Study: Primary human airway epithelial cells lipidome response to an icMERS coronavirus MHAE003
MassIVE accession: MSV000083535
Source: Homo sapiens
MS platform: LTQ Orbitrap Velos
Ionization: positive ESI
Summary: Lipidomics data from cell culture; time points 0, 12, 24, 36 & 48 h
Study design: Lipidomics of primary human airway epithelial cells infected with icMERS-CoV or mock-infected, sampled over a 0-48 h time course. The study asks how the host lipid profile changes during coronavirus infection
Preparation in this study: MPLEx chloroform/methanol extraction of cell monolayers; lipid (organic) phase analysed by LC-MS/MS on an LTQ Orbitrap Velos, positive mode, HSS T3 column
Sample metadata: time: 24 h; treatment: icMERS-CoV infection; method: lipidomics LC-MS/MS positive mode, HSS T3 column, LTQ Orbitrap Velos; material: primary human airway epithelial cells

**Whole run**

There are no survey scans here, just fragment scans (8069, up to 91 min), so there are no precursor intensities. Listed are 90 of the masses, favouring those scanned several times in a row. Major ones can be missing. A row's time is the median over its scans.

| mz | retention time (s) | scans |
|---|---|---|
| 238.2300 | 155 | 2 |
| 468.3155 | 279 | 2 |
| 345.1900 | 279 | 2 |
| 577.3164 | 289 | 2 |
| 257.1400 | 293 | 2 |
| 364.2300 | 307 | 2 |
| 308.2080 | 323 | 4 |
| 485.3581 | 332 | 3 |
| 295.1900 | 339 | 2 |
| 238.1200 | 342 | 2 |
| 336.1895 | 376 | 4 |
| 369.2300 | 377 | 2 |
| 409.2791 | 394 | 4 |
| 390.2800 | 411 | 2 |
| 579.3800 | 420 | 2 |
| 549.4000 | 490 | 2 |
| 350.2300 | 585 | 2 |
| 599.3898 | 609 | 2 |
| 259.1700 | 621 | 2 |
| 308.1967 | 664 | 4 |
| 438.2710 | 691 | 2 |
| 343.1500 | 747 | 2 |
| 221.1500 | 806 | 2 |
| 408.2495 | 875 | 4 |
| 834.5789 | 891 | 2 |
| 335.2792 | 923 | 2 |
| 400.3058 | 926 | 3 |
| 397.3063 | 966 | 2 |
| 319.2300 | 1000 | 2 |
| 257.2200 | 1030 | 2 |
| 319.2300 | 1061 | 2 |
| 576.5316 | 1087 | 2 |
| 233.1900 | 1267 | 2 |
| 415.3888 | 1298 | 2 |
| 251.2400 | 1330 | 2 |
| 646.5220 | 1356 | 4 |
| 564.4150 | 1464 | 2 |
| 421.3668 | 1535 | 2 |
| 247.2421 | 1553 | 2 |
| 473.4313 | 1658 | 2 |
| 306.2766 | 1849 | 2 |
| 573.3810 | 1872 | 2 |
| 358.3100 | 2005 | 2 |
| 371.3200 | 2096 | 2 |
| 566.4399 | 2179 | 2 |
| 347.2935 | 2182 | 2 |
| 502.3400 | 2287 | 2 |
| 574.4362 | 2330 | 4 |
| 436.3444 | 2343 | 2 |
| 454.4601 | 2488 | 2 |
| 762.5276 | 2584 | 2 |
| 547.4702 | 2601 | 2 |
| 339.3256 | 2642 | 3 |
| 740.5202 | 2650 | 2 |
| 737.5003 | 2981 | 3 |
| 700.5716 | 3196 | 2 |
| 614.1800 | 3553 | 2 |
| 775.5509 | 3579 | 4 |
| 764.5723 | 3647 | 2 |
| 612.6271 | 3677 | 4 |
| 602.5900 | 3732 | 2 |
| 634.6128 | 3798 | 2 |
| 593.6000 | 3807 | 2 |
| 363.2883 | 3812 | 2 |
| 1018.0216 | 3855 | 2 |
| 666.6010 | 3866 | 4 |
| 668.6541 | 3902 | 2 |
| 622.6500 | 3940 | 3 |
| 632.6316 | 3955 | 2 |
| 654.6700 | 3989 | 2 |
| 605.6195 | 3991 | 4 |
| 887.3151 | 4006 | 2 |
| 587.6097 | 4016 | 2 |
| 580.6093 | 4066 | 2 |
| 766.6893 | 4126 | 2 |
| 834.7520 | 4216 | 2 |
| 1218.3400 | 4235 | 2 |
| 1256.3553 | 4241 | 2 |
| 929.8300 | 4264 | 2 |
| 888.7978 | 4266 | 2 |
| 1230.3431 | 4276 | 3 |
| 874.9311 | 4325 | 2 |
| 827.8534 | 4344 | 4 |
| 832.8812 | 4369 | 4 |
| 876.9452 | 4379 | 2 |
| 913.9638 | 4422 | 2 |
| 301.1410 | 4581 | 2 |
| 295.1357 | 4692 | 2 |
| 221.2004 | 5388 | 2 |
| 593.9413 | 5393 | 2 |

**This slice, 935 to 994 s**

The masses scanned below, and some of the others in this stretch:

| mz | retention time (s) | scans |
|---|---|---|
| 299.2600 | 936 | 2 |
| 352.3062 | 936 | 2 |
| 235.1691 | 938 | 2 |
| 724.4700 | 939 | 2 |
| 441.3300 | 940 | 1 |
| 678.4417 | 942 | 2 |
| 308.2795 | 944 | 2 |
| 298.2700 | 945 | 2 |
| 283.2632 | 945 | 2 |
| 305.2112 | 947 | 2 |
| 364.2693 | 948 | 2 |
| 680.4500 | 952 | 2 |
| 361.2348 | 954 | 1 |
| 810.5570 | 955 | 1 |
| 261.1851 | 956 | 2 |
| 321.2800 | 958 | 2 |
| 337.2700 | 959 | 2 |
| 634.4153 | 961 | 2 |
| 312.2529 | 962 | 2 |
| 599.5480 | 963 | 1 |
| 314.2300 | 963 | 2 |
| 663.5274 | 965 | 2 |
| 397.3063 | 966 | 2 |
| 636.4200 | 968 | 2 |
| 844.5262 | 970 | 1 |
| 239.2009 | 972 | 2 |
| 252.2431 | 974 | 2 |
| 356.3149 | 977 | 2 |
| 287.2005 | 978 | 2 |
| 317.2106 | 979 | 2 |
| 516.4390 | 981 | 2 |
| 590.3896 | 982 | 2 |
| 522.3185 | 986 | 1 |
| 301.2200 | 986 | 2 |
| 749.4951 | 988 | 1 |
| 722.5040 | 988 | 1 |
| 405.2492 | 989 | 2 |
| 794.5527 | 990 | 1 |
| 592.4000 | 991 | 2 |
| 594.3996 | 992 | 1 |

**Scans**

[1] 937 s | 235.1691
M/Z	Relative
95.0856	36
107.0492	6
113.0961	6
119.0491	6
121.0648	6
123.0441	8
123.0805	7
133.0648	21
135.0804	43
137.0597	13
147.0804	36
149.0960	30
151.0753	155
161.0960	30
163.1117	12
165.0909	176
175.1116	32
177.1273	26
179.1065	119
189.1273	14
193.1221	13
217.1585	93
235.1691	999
Likely formula C15H22O2 ([M+H]+, ion C15H23O2+). Confidence 0.98.
Peak assignments: 95.0856 C7H11+ (loss of C8H12O2) | 123.0441 C7H7O2+ (loss of C8H16) | 123.0805 C8H11O+ (loss of C7H12O) | 133.0648 C9H9O+ (loss of C6H14O) | 135.0804 C9H11O+ (loss of C6H12O) | 137.0597 C8H9O2+ (loss of C7H14) | 147.0804 C10H11O+ (loss of C5H12O) | 149.0960 C10H13O+ (loss of C5H10O) | 151.0753 C9H11O2+ (loss of C6H12) | 161.0960 C11H13O+ (loss of C4H10O) | 163.1117 C11H15O+ (loss of C4H8O) | 165.0909 C10H13O2+ (loss of C5H10) | 175.1116 C12H15O+ (loss of C3H8O) | 177.1273 C12H17O+ (loss of C3H6O) | 179.1065 C11H15O2+ (loss of C4H8) | 189.1273 C13H17O+ (loss of C2H6O) | 193.1221 C12H17O2+ (loss of C3H6) | 217.1585 C15H21O+ (loss of H2O) | 235.1691 C15H23O2+ precursor

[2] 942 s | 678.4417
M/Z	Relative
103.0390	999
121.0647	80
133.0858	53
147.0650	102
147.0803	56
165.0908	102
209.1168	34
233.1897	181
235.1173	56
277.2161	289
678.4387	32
Likely formula C34H60O12 ([M+NH4]+, ion C34H64NO12+). Confidence 0.99.
Structure candidates for C34H60O12 [M+NH4]+, most likely first: 0.14 CC(C)(C)CC(C)(C)c1ccc(OCCOCCOCCOCCOCCOCCOCCOCCOCCOCC(=O)O)cc1 (in silico) | 0.14 CCCCCCCCc1ccc(OCCOCCOCCOCCOCCOCCOCCOCCOCCOCC(=O)O)cc1 | 0.72 not listed
Peak assignments: 103.0390 C4H7O3+ | 121.0647 C8H9O+ | 133.0858 C6H13O3+ | 147.0650 C6H11O4+ | 147.0803 C10H11O+ | 165.0908 C10H13O2+ | 233.1897 C16H25O+ | 235.1173 C10H19O6+ | 277.2161 C18H29O2+ | 678.4387 C34H64NO12+ precursor

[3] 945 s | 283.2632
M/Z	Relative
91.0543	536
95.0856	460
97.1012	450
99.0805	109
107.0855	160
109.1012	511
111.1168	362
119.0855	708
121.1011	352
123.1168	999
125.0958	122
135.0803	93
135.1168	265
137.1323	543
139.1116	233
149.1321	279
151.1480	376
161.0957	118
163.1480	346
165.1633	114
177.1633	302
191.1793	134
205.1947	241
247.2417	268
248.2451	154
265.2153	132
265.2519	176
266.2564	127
The ion is C18H35O2+. Confidence 0.99.
Peak assignments: 91.0543 C7H7+ | 95.0856 C7H11+ (loss of C11H24O2) | 97.1012 C7H13+ (loss of C11H22O2) | 99.0805 C6H11O+ (loss of C12H24O) | 107.0855 C8H11+ | 109.1012 C8H13+ (loss of C10H22O2) | 111.1168 C8H15+ (loss of C10H20O2) | 119.0855 C9H11+ | 121.1011 C9H13+ | 123.1168 C9H15+ (loss of C9H20O2) | 125.0958 C8H13O+ (loss of C10H22O) | 135.1168 C10H15+ | 137.1323 C10H17+ (loss of C8H18O2) | 139.1116 C9H15O+ (loss of C9H20O) | 149.1321 C11H17+ | 151.1480 C11H19+ (loss of C7H16O2) | 165.1633 C12H21+ (loss of C6H14O2) | 205.1947 C15H25+ | 247.2417 C18H31+ (loss of 2 H2O) | 265.2519 C18H33O+ (loss of H2O)

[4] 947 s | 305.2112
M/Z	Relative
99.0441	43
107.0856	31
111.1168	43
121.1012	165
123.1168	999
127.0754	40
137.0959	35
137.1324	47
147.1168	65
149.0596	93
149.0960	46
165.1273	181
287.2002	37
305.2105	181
The ion is C19H29O3+. Confidence 0.98.
Peak assignments: 99.0441 C5H7O2+ | 111.1168 C8H15+ (loss of C11H14O3) | 121.1012 C9H13+ (loss of C10H16O3) | 123.1168 C9H15+ (loss of C10H14O3) | 127.0754 C7H11O2+ (loss of C12H18O) | 137.1324 C10H17+ (loss of C9H12O3) | 147.1168 C11H15+ (loss of C8H14O3) | 149.0596 C9H9O2+ (loss of C10H20O) | 149.0960 C10H13O+ (loss of C9H16O2) | 165.1273 C11H17O+ (loss of C8H12O2) | 305.2105 C19H29O3+ precursor

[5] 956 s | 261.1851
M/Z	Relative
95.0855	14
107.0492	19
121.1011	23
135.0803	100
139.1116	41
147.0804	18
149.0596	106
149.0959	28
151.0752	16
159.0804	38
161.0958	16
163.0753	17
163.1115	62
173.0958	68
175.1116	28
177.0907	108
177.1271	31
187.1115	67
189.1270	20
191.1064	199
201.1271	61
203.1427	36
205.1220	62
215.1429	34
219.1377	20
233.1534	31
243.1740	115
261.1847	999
Likely formula C17H24O2 ([M+H]+, ion C17H25O2+). Confidence 0.85.
Peak assignments: 95.0855 C7H11+ (loss of C10H14O2) | 107.0492 C7H7O+ (loss of C10H18O) | 121.1011 C9H13+ (loss of C8H12O2) | 135.0803 C9H11O+ (loss of C8H14O) | 139.1116 C9H15O+ (loss of C8H10O) | 147.0804 C10H11O+ (loss of C7H14O) | 149.0596 C9H9O2+ (loss of C8H16) | 149.0959 C10H13O+ (loss of C7H12O) | 151.0752 C9H11O2+ (loss of C8H14) | 159.0804 C11H11O+ (loss of C6H14O) | 161.0958 C11H13O+ (loss of C6H12O) | 163.0753 C10H11O2+ (loss of C7H14) | 163.1115 C11H15O+ (loss of C6H10O) | 173.0958 C12H13O+ (loss of C5H12O) | 175.1116 C12H15O+ (loss of C5H10O) | 177.0907 C11H13O2+ (loss of C6H12) | 177.1271 C12H17O+ (loss of C5H8O) | 187.1115 C13H15O+ (loss of C4H10O) | 189.1270 C13H17O+ (loss of C4H8O) | 191.1064 C12H15O2+ (loss of C5H10) | 201.1271 C14H17O+ (loss of C3H8O) | 203.1427 C14H19O+ (loss of C3H6O) | 205.1220 C13H17O2+ (loss of C4H8) | 215.1429 C15H19O+ (loss of C2H6O) | 219.1377 C14H19O2+ (loss of C3H6) | 233.1534 C15H21O2+ (loss of C2H4) | 243.1740 C17H23O+ (loss of H2O) | 261.1847 C17H25O2+ precursor

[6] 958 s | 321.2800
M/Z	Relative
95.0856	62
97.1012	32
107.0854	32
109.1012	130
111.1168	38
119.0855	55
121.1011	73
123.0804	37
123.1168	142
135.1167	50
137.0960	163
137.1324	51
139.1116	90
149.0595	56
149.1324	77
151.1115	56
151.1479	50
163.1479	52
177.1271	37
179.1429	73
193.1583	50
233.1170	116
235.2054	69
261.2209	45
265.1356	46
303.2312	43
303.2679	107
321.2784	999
Likely formula C21H36O2 ([M+H]+, ion C21H37O2+). Confidence 0.76.
Peak assignments: 95.0856 C7H11+ | 97.1012 C7H13+ | 107.0854 C8H11+ | 109.1012 C8H13+ | 111.1168 C8H15+ | 119.0855 C9H11+ | 121.1011 C9H13+ | 123.0804 C8H11O+ (loss of C13H26O) | 123.1168 C9H15+ (loss of C12H22O2) | 135.1167 C10H15+ (loss of C11H22O2) | 137.0960 C9H13O+ (loss of C12H24O) | 137.1324 C10H17+ (loss of C11H20O2) | 139.1116 C9H15O+ (loss of C12H22O) | 149.1324 C11H17+ (loss of C10H20O2) | 151.1115 C10H15O+ (loss of C11H22O) | 151.1479 C11H19+ (loss of C10H18O2) | 163.1479 C12H19+ (loss of C9H18O2) | 177.1271 C12H17O+ (loss of C9H20O) | 179.1429 C12H19O+ (loss of C9H18O) | 193.1583 C13H21O+ (loss of C8H16O) | 235.2054 C16H27O+ (loss of C5H10O) | 261.2209 C18H29O+ (loss of C3H8O) | 303.2679 C21H35O+ (loss of H2O) | 321.2784 C21H37O2+ precursor

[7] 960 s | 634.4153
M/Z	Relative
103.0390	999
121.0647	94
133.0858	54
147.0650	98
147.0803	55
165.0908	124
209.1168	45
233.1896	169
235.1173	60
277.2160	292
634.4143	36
Likely formula C32H56O11 ([M+NH4]+, ion C32H60NO11+). Confidence 0.92.
Structure candidates for C32H56O11 [M+NH4]+, most likely first: 0.16 CC(C)(C)CC(C)(C)c1ccc(OCCOCCOCCOCCOCCOCCOCCOCCOCC(=O)O)cc1 (in silico) | 0.07 CCCCCCCCc1ccc(OCCOCCOCCOCCOCCOCCOCCOCCOCC(=O)O)cc1 | 0.04 CCCCCCCCc1ccccc1OCCOCCOCCOCCOCCOCCOCCOCCOCC(=O)O | 0.73 not listed
Peak assignments: 103.0390 C4H7O3+ | 121.0647 C8H9O+ | 133.0858 C6H13O3+ | 147.0650 C6H11O4+ | 147.0803 C10H11O+ | 165.0908 C10H13O2+ | 209.1168 C12H17O3+ | 233.1896 C16H25O+ | 235.1173 C10H19O6+ | 277.2160 C18H29O2+ | 634.4143 C32H60NO11+ precursor

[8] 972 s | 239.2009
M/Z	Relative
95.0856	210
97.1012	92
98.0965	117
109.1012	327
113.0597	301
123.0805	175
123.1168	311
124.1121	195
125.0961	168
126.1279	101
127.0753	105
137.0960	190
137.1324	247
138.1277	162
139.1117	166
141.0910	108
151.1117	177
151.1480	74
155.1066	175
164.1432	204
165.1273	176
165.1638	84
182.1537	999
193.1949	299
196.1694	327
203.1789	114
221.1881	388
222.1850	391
Likely formula C15H26O2 ([M+H]+, ion C15H27O2+). Confidence 0.81.
Peak assignments: 95.0856 C7H11+ (loss of C8H16O2) | 97.1012 C7H13+ (loss of C8H14O2) | 109.1012 C8H13+ (loss of C7H14O2) | 113.0597 C6H9O2+ (loss of C9H18) | 123.0805 C8H11O+ (loss of C7H16O) | 123.1168 C9H15+ (loss of C6H12O2) | 125.0961 C8H13O+ (loss of C7H14O) | 127.0753 C7H11O2+ (loss of C8H16) | 137.0960 C9H13O+ (loss of C6H14O) | 137.1324 C10H17+ (loss of C5H10O2) | 139.1117 C9H15O+ (loss of C6H12O) | 141.0910 C8H13O2+ (loss of C7H14) | 151.1117 C10H15O+ (loss of C5H12O) | 151.1480 C11H19+ (loss of C4H8O2) | 155.1066 C9H15O2+ (loss of C6H12) | 165.1273 C11H17O+ (loss of C4H10O) | 165.1638 C12H21+ (loss of C3H6O2) | 193.1949 C14H25+ (loss of CH2O2) | 203.1789 C15H23+ (loss of 2 H2O)

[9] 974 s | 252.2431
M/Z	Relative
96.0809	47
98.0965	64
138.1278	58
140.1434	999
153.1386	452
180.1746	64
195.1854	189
Likely formula C15H29N3 ([M+H]+, ion C15H30N3+). Confidence 0.98.
Peak assignments: 96.0809 C6H10N+ (loss of C9H20N2) | 98.0965 C6H12N+ (loss of C9H18N2) | 138.1278 C9H16N+ (loss of C6H14N2) | 140.1434 C9H18N+ (loss of C6H12N2) | 153.1386 C9H17N2+ (loss of C6H13N) | 180.1746 C12H22N+ (loss of C3H8N2) | 195.1854 C12H23N2+ (loss of C3H7N)

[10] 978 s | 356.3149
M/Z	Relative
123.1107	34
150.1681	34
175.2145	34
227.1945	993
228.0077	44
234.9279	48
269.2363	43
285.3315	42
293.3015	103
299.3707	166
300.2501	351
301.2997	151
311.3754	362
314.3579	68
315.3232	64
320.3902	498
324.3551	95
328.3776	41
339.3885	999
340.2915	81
Ion formula probably C21H42NO3+. Much of the strong signal is not assigned to this ion.

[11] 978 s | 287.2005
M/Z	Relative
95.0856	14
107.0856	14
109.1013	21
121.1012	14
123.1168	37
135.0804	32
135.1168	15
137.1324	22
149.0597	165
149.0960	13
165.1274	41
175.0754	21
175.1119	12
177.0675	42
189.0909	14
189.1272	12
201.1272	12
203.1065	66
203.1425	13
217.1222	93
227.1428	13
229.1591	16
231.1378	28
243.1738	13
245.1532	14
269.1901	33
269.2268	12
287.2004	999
Likely formula C19H26O2 ([M+H]+, ion C19H27O2+). Confidence 0.81.
Peak assignments: 95.0856 C7H11+ (loss of C12H16O2) | 107.0856 C8H11+ (loss of C11H16O2) | 109.1013 C8H13+ (loss of C11H14O2) | 121.1012 C9H13+ (loss of C10H14O2) | 123.1168 C9H15+ (loss of C10H12O2) | 135.0804 C9H11O+ (loss of C10H16O) | 135.1168 C10H15+ (loss of C9H12O2) | 137.1324 C10H17+ (loss of C9H10O2) | 149.0597 C9H9O2+ (loss of C10H18) | 149.0960 C10H13O+ (loss of C9H14O) | 165.1274 C11H17O+ (loss of C8H10O) | 175.0754 C11H11O2+ (loss of C8H16) | 175.1119 C12H15O+ (loss of C7H12O) | 189.0909 C12H13O2+ (loss of C7H14) | 189.1272 C13H17O+ (loss of C6H10O) | 201.1272 C14H17O+ (loss of C5H10O) | 203.1065 C13H15O2+ (loss of C6H12) | 203.1425 C14H19O+ (loss of C5H8O) | 217.1222 C14H17O2+ (loss of C5H10) | 227.1428 C16H19O+ (loss of C3H8O) | 229.1591 C16H21O+ (loss of C3H6O) | 231.1378 C15H19O2+ (loss of C4H8) | 243.1738 C17H23O+ (loss of C2H4O) | 245.1532 C16H21O2+ (loss of C3H6) | 269.1901 C19H25O+ (loss of H2O) | 287.2004 C19H27O2+ precursor

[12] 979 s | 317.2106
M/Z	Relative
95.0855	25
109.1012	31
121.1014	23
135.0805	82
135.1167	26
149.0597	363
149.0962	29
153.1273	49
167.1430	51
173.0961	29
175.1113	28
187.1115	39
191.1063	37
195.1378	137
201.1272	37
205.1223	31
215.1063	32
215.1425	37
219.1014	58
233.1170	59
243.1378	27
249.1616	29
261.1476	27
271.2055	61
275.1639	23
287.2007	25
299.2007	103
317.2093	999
The ion is C20H29O3+. Confidence 0.99.
Peak assignments: 95.0855 C7H11+ | 109.1012 C8H13+ | 121.1014 C9H13+ (loss of C11H16O3) | 135.0805 C9H11O+ (loss of C11H18O2) | 135.1167 C10H15+ (loss of C10H14O3) | 149.0597 C9H9O2+ (loss of C11H20O) | 149.0962 C10H13O+ (loss of C10H16O2) | 153.1273 C10H17O+ (loss of C10H12O2) | 167.1430 C11H19O+ (loss of C9H10O2) | 173.0961 C12H13O+ (loss of C8H16O2) | 175.1113 C12H15O+ (loss of C8H14O2) | 187.1115 C13H15O+ (loss of C7H14O2) | 191.1063 C12H15O2+ (loss of C8H14O) | 195.1378 C12H19O2+ (loss of C8H10O) | 201.1272 C14H17O+ (loss of C6H12O2) | 205.1223 C13H17O2+ (loss of C7H12O) | 215.1063 C14H15O2+ (loss of C6H14O) | 215.1425 C15H19O+ (loss of C5H10O2) | 219.1014 C13H15O3+ (loss of C7H14) | 233.1170 C14H17O3+ (loss of C6H12) | 243.1378 C16H19O2+ (loss of C4H10O) | 261.1476 C16H21O3+ (loss of C4H8) | 271.2055 C19H27O+ (loss of CH2O2) | 275.1639 C17H23O3+ (loss of C3H6) | 287.2007 C19H27O2+ (loss of CH2O) | 299.2007 C20H27O2+ (loss of H2O) | 317.2093 C20H29O3+ precursor

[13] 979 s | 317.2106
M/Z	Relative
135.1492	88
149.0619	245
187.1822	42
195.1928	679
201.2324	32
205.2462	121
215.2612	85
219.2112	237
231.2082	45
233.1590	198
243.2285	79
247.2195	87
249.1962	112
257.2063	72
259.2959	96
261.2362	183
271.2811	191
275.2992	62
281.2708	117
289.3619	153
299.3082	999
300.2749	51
The ion is C20H29O3+. This scan alone may not settle the call. Much of the strong signal is not assigned to this ion.

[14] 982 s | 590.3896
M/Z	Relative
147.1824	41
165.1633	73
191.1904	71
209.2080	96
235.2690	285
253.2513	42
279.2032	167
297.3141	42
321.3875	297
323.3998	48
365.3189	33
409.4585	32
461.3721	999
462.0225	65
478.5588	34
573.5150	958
The ion is C30H56NO10+. This scan alone may not settle the call. Much of the strong signal is not assigned to this ion.

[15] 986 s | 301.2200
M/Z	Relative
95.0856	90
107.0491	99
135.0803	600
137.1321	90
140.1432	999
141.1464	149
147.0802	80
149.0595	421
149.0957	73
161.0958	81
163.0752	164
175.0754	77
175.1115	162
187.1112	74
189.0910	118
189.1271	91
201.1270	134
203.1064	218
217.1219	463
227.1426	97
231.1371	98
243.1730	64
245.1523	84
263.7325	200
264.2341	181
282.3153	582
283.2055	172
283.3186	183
Fragments with one fitting formula: 137.1321 C10H17+, 95.0856 C7H11+.

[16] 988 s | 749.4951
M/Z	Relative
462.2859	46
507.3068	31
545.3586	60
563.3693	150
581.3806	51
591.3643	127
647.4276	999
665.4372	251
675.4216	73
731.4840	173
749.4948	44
Formula candidates: C46H69O8+, score 0.62; C44H70NaO8+, score 0.24; C41H69N2O10+, score 0.11. The first would be C46H68O8 as [M+H]+. Under C46H69O8+: fragments: 731.4840 C46H67O7+, 675.4216 C42H59O7+, 665.4372 C41H61O7+, 647.4276 C41H59O6+, 591.3643 C37H51O6+, 581.3806 C36H53O6+, 563.3693 C36H51O5+, 545.3586 C36H49O4+. Neutral losses: H2O to 731.4840.

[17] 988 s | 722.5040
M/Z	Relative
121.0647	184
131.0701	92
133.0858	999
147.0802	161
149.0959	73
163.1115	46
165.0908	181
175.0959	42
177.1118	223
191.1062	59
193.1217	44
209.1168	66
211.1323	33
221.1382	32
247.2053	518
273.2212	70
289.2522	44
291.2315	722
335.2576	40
Tentatively CCCCCCCCCc1ccc(OCCOCCOCCOCCOCCOCCOCCOCCOCCOCCOCCO)cc1 or a related isomer (C37H68O12, [M+NH4]+). Confidence 0.53. Likely class: Phenol ethers.
Structure candidates for C37H68O12 [M+NH4]+, most likely first: 0.39 CCCCCCCCCc1ccc(OCCOCCOCCOCCOCCOCCOCCOCCOCCOCCOCCO)cc1 | 0.05 CCCCCCC(C)(C)c1ccc(OCCOCCOCCOCCOCCOCCOCCOCCOCCOCCOCCO)cc1 | 0.05 CCC(C)CCC(CC)c1ccc(OCCOCCOCCOCCOCCOCCOCCOCCOCCOCCOCCO)cc1 | 0.04 CCCCCC(C)(CC)c1ccc(OCCOCCOCCOCCOCCOCCOCCOCCOCCOCCOCCO)cc1 | 0.47 not listed
Peak assignments: 121.0647 C8H9O+ | 131.0701 C6H11O3+ | 133.0858 C6H13O3+ | 147.0802 C10H11O+ | 149.0959 C10H13O+ | 163.1115 C11H15O+ | 165.0908 C10H13O2+ | 175.0959 C8H15O4+ | 177.1118 C8H17O4+ | 191.1062 C12H15O2+ | 193.1217 C12H17O2+ | 209.1168 C12H17O3+ | 247.2053 C17H27O+ | 273.2212 C19H29O+ | 289.2522 C20H33O+ | 291.2315 C19H31O2+ | 335.2576 C21H35O3+

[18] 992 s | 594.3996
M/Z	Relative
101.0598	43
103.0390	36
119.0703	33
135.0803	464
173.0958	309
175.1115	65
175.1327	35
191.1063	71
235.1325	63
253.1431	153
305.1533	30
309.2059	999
Likely formula C33H52O8 ([M+NH4]+, ion C33H56NO8+). Confidence 0.98. Likely class: Benzene and substituted derivatives.
Structure candidates for C33H52O8 [M+NH4]+, most likely first: 0.21 CCCCOCCOCC(O)COc1ccc(C(C)(C)c2ccc(OCC(O)COCCOCCCC)cc2)cc1 (in silico) | 0.79 not listed
Peak assignments: 101.0598 C5H9O2+ | 135.0803 C9H11O+ | 173.0958 C12H13O+ | 175.1115 C12H15O+ | 191.1063 C12H15O2+ | 235.1325 C14H19O3+ | 253.1431 C14H21O4+ | 309.2059 C18H29O4+

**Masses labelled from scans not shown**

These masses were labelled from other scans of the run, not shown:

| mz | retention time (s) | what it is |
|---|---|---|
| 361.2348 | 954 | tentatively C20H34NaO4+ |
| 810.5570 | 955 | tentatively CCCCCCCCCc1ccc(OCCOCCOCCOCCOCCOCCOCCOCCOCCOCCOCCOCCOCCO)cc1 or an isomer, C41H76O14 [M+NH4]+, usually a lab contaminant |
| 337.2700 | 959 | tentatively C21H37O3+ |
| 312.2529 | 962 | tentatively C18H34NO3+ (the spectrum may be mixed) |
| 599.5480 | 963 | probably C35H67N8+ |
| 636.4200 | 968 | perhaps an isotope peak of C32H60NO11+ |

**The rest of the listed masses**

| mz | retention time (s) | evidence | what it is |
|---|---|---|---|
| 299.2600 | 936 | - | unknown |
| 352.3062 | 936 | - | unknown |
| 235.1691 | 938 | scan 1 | probably C15H22O2 [M+H]+ |
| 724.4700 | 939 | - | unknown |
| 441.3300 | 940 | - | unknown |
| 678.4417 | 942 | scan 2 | probably C34H60O12 [M+NH4]+, in a PEG-type series, so probably a contaminant |
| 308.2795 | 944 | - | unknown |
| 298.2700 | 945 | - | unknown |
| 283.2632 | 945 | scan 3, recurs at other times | C18H35O2+ (perhaps background, or a peak's tail) |
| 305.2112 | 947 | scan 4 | C19H29O3+ |
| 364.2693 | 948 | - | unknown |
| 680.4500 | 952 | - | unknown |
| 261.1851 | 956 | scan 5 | probably C17H24O2 [M+H]+ |
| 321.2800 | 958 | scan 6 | probably C21H36O2 [M+H]+ |
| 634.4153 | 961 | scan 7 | probably C32H56O11 [M+NH4]+ |
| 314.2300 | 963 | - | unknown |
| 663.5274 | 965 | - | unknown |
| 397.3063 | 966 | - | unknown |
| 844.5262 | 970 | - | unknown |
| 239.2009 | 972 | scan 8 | probably C15H26O2 [M+H]+ |
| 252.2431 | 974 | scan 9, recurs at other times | probably C15H29N3 [M+H]+ (perhaps background, or a peak's tail) |
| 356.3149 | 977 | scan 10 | tentatively C21H42NO3+ (the spectrum may be mixed) |
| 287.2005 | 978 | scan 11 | probably C19H26O2 [M+H]+ |
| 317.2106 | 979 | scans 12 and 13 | C20H29O3+ |
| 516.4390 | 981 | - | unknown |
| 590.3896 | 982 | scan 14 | probably C30H56NO10+ (the spectrum may be mixed) |
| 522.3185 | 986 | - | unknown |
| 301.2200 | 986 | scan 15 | unknown |
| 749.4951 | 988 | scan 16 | unknown |
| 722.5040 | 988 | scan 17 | tentatively CCCCCCCCCc1ccc(OCCOCCOCCOCCOCCOCCOCCOCCOCCOCCOCCO)cc1 or an isomer, C37H68O12 [M+NH4]+, usually a lab contaminant |
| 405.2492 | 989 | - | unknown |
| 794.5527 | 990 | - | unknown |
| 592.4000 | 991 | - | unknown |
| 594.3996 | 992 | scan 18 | probably C33H52O8 [M+NH4]+ |